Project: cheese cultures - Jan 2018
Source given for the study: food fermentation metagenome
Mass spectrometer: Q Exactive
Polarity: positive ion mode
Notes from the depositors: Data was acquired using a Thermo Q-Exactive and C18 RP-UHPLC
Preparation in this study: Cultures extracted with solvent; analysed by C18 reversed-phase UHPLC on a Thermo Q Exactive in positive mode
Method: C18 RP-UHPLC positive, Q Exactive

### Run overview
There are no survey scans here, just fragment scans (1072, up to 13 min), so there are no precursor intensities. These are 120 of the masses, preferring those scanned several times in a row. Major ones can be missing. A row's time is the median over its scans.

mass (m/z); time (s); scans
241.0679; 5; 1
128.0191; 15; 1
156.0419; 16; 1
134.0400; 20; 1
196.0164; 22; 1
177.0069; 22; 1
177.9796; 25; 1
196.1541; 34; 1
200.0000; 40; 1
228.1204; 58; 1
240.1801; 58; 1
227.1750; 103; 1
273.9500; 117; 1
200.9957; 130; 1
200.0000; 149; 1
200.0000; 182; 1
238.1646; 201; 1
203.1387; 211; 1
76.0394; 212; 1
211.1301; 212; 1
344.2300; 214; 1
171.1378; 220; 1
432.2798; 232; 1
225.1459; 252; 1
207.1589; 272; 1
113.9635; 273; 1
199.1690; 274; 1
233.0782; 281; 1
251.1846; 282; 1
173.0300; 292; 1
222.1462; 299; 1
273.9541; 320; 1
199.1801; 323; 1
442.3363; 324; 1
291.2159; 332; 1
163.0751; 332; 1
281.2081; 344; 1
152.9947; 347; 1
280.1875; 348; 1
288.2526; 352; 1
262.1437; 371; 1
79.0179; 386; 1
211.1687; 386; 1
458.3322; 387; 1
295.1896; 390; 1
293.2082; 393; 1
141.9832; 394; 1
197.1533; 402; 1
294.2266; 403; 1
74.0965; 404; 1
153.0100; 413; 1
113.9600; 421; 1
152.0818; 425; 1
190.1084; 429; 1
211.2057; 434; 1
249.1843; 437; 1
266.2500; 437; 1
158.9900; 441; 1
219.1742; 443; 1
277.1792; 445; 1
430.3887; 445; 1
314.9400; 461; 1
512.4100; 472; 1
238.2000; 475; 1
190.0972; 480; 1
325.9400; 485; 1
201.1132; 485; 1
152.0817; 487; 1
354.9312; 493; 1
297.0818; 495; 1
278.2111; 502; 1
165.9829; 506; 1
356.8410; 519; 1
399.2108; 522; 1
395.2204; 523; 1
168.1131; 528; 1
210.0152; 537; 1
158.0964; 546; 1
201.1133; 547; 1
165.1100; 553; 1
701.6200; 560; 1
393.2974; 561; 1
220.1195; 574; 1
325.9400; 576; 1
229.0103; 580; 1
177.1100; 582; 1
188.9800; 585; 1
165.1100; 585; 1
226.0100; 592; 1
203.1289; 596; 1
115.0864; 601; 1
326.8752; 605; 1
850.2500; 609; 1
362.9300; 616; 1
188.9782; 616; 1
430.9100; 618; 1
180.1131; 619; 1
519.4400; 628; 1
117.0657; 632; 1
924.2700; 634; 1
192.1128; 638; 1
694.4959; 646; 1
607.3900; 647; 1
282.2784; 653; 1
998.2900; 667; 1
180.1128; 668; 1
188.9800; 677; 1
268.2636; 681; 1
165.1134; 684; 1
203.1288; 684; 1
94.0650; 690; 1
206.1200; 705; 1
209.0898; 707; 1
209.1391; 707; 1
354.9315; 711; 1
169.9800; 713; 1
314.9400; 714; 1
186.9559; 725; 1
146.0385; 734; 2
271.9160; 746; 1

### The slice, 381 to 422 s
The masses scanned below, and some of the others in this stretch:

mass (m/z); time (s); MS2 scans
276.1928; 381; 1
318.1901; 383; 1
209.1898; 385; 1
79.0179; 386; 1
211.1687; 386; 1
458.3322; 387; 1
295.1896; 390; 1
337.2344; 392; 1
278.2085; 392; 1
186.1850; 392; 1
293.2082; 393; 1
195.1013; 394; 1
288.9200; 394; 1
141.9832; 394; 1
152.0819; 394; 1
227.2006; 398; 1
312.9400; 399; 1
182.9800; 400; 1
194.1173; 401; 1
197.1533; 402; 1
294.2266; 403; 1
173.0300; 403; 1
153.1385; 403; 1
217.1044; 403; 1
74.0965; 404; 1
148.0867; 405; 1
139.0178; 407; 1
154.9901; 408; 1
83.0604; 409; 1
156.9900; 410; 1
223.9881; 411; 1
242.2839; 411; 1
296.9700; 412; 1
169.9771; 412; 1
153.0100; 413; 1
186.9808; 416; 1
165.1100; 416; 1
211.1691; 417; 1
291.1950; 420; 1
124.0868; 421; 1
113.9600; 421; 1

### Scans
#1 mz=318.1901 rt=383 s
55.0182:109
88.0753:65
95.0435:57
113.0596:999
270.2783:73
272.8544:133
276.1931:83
C15H28NO6+; most likely C15H24O6 as [M+NH4]+. No structure assigned.
Assigned peaks:
113.0596 C6H9O2+
55.0182 C3H3O+
Chance of each structure for C15H24O6 [M+NH4]+:
2-[2-(2-prop-2-enoyloxypropoxy)propoxy]propyl prop-2-enoate, C=CC(=O)OCC(C)OCC(C)OCC(C)OC(=O)C=C 21%
C=CC(=O)OCC(C)OCC(C)OC(C)COC(=O)C=C 18%
C=CC(=O)OC(C)COCC(C)OCC(C)OC(=O)C=C 7%
3-[3-(3-prop-2-enoyloxypropoxy)propoxy]propyl prop-2-enoate, C=CC(=O)OCCCOCCCOCCCOC(=O)C=C 5%
other 49%

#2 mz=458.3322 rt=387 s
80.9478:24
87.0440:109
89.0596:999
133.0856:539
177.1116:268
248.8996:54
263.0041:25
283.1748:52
C21H48NO9+; most likely C21H44O9 as [M+NH4]+. No structure assigned. Likely class: Organooxygen compounds.
Assigned peaks:
283.1748 C12H27O7+
177.1116 C8H17O4+
133.0856 C6H13O3+
89.0596 C4H9O2+
87.0440 C4H7O2+
Chance of each structure for C21H44O9 [M+NH4]+:
CCCCOCC(C)OCCOCCOCCOCCOCCOCCOCCO (in silico) 10%
CCCCCOCCOCCOCCOCCOCCOCCOCCOCCO 10%
CCC(C)COCCOCCOCCOCCOCCOCCOCCOCCO 6%
CC(C)CCOCCOCCOCCOCCOCCOCCOCCOCCO 5%
other 69%

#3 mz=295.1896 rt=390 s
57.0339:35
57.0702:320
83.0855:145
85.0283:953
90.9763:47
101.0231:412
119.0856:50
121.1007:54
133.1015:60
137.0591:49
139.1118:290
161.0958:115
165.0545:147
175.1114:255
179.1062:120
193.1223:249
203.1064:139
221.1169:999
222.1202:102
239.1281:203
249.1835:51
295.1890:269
C17H27O4+; most likely C17H26O4 as [M+H]+. No structure assigned.
Assigned peaks:
295.1890 C17H27O4+ precursor
249.1835 C16H25O2+ loss of CH2O2
239.1281 C13H19O4+ loss of C4H8
221.1169 C13H17O3+ loss of C4H10O
193.1223 C12H17O2+
179.1062 C11H15O2+
175.1114 C12H15O+
165.0545 C9H9O3+
161.0958 C11H13O+
139.1118 C9H15O+
137.0591 C8H9O2+
133.1015 C10H13+
121.1007 C9H13+
119.0856 C9H11+
101.0231 C4H5O3+
85.0283 C4H5O2+
83.0855 C6H11+
57.0702 C4H9+

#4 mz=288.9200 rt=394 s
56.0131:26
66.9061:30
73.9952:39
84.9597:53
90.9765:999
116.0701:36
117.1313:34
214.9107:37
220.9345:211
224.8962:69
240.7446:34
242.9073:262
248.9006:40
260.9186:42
Likely inorganic or metal-containing ion. This scan alone may not settle the call.

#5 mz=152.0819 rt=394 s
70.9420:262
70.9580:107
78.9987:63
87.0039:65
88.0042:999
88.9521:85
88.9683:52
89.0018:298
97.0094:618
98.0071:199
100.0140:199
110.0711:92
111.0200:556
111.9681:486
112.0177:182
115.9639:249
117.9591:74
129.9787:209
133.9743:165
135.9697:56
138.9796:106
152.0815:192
Ion formula probably C7H10N3O+. Much of the strong signal is not assigned to this ion.

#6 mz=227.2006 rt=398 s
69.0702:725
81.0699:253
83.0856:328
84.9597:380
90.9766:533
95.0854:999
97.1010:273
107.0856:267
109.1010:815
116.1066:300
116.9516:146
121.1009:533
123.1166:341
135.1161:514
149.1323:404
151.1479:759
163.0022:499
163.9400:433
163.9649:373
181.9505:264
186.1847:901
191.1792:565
C14H27O2+; most likely C14H26O2 as [M+H]+. No structure assigned.
Assigned peaks:
191.1792 C14H23+ loss of 2 H2O
151.1479 C11H19+ loss of C3H8O2
149.1323 C11H17+
123.1166 C9H15+
121.1009 C9H13+
109.1010 C8H13+
107.0856 C8H11+
97.1010 C7H13+
95.0854 C7H11+
83.0856 C6H11+
81.0699 C6H9+
69.0702 C5H9+

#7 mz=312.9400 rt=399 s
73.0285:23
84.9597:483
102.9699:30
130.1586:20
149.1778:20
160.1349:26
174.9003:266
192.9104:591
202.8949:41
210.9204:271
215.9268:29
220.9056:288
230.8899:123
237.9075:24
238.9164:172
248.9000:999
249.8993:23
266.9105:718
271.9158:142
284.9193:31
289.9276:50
Likely inorganic or metal-containing ion.

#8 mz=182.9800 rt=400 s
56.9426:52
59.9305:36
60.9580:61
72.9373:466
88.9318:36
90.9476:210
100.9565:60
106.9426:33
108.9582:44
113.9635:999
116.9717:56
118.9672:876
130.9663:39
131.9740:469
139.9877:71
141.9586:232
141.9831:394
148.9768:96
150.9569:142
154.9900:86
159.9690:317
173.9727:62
Likely inorganic or metal-containing ion.

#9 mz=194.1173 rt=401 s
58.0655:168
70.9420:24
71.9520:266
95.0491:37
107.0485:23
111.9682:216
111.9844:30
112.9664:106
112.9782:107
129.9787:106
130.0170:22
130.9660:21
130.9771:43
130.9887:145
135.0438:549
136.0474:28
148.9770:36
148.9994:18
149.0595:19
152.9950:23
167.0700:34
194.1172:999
C11H16NO2+; most likely C11H16NO2 as [M]+. No structure assigned.

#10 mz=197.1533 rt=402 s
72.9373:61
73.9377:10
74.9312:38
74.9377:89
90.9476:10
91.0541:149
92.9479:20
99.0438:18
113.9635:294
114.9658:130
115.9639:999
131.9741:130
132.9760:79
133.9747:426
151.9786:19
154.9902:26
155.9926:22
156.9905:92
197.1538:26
Ion formula probably C12H21O2+. Much of the strong signal is not assigned to this ion.

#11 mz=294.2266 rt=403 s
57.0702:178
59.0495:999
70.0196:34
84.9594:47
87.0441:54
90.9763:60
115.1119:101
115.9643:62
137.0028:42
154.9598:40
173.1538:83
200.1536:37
C14H32NO5+; most likely C14H28O5 as [M+NH4]+. No structure assigned.
Assigned peaks:
173.1538 C10H21O2+
115.1119 C7H15O+
87.0441 C4H7O2+
59.0495 C3H7O+
57.0702 C4H9+

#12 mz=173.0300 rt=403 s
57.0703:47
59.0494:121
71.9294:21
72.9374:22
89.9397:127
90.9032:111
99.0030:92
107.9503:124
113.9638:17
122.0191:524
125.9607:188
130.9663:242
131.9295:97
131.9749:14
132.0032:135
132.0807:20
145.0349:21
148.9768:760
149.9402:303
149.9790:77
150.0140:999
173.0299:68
Likely inorganic or metal-containing ion.

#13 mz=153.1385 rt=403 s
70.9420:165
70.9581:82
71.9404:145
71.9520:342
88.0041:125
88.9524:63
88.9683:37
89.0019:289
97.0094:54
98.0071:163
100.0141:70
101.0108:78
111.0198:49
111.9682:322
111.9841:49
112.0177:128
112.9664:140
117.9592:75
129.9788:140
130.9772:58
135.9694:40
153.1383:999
Ion formula probably C9H17N2+. Another ion of the same compound would help confirm this. Much of the strong signal is not assigned to this ion.

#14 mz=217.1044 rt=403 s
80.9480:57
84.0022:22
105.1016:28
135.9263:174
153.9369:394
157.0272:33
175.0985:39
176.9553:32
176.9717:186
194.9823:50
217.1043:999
Likely inorganic or metal-containing ion.

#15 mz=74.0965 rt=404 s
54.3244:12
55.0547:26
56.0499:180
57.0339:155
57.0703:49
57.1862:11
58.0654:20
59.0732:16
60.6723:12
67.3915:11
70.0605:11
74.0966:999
C4H12N+; most likely C4H11N as [M+H]+. No structure assigned.

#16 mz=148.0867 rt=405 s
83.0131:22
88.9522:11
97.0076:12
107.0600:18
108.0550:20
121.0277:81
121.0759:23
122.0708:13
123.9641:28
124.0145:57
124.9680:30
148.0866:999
Composition C8H10N3+; not identified further. This scan alone may not settle the call.

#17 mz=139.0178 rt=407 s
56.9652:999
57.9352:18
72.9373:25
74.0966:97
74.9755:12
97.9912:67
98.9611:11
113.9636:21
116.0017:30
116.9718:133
Likely inorganic or metal-containing ion.

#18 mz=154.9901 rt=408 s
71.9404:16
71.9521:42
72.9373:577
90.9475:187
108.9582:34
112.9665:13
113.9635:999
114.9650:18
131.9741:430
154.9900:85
Likely inorganic or metal-containing ion.

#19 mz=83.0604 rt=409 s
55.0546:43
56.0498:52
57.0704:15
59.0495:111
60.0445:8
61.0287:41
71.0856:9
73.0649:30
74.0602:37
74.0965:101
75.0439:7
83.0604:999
Ion formula probably C4H7N2+.

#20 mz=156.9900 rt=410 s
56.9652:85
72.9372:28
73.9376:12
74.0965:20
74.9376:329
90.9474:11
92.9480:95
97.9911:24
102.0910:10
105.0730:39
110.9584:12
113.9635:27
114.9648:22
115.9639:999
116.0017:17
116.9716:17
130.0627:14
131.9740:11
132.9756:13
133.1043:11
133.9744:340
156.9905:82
Likely inorganic or metal-containing ion.

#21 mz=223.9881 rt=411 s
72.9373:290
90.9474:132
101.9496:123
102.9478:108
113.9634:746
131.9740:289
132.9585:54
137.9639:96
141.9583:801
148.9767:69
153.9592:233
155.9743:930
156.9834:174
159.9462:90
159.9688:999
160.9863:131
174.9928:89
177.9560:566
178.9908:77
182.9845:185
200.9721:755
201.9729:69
Likely inorganic or metal-containing ion.

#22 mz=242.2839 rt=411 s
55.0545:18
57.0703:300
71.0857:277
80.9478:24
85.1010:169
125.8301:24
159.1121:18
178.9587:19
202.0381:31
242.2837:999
Composition C16H36N+; not identified further. Likely class: Organonitrogen compounds.
Assigned peaks:
242.2837 C16H36N+ precursor
85.1010 C6H13+
71.0857 C5H11+
57.0703 C4H9+
55.0545 C4H7+

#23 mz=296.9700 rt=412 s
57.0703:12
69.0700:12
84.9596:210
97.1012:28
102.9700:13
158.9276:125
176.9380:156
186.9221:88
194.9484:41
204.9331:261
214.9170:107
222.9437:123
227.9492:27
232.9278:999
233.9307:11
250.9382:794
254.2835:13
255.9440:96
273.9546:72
Likely inorganic or metal-containing ion.

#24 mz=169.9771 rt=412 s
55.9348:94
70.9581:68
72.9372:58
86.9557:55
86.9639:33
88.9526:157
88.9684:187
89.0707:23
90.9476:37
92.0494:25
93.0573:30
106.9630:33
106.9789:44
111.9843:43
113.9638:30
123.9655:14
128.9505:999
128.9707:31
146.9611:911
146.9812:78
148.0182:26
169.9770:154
Likely inorganic or metal-containing ion.

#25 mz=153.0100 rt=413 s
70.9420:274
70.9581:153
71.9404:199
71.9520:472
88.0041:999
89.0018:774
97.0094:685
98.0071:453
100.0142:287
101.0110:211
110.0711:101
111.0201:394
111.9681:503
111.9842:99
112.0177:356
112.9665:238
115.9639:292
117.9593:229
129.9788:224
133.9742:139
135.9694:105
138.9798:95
Likely inorganic or metal-containing ion. This scan alone may not settle the call.

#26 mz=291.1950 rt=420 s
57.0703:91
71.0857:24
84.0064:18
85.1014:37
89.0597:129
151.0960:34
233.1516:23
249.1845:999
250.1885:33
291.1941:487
Composition C18H27O3+; not identified further.
Assigned peaks:
291.1941 C18H27O3+ precursor
249.1845 C16H25O2+ loss of C2H2O
57.0703 C4H9+

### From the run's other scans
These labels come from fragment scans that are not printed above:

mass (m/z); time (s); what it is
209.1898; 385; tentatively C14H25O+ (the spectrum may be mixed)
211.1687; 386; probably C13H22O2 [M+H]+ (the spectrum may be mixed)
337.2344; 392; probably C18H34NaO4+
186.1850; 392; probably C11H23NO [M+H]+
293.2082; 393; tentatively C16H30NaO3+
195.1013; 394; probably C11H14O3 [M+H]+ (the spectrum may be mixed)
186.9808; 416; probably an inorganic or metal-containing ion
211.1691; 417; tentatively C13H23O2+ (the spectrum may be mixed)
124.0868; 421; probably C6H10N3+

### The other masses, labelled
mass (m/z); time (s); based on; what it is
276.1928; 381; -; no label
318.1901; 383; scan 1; probably C15H24O6 [M+NH4]+
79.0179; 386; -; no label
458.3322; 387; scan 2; probably C21H44O9 [M+NH4]+
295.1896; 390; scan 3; probably C17H26O4 [M+H]+
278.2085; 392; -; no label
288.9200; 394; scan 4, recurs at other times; probably an inorganic or metal-containing ion (perhaps background, or a peak's tail)
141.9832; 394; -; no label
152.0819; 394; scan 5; tentatively C7H10N3O+ (the spectrum may be mixed)
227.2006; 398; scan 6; probably C14H26O2 [M+H]+
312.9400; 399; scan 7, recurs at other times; probably an inorganic or metal-containing ion (perhaps background, or a peak's tail)
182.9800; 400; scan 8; probably an inorganic or metal-containing ion
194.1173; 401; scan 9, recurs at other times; probably C11H16NO2 [M]+ (perhaps background, or a peak's tail)
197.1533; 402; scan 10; tentatively C12H21O2+ (the spectrum may be mixed)
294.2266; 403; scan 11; probably C14H28O5 [M+NH4]+
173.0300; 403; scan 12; probably an inorganic or metal-containing ion
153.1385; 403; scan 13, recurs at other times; tentatively C9H17N2+ (the spectrum may be mixed) (perhaps background, or a peak's tail)
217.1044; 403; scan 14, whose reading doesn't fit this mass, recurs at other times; no label (perhaps background, or a peak's tail)
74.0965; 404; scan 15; probably C4H11N [M+H]+
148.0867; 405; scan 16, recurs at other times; probably C8H10N3+ (perhaps background, or a peak's tail)
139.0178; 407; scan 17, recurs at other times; probably an inorganic or metal-containing ion (perhaps background, or a peak's tail)
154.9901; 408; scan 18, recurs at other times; probably an inorganic or metal-containing ion (perhaps background, or a peak's tail)
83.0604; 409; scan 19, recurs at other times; tentatively C4H7N2+ (perhaps background, or a peak's tail)
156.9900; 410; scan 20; probably an inorganic or metal-containing ion
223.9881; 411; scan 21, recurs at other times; probably an inorganic or metal-containing ion (perhaps background, or a peak's tail)
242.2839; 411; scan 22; C16H36N+
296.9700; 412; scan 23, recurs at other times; probably an inorganic or metal-containing ion (perhaps background, or a peak's tail)
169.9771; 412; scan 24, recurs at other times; probably an inorganic or metal-containing ion (perhaps background, or a peak's tail)
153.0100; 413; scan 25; probably an inorganic or metal-containing ion
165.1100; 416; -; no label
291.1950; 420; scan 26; C18H27O3+
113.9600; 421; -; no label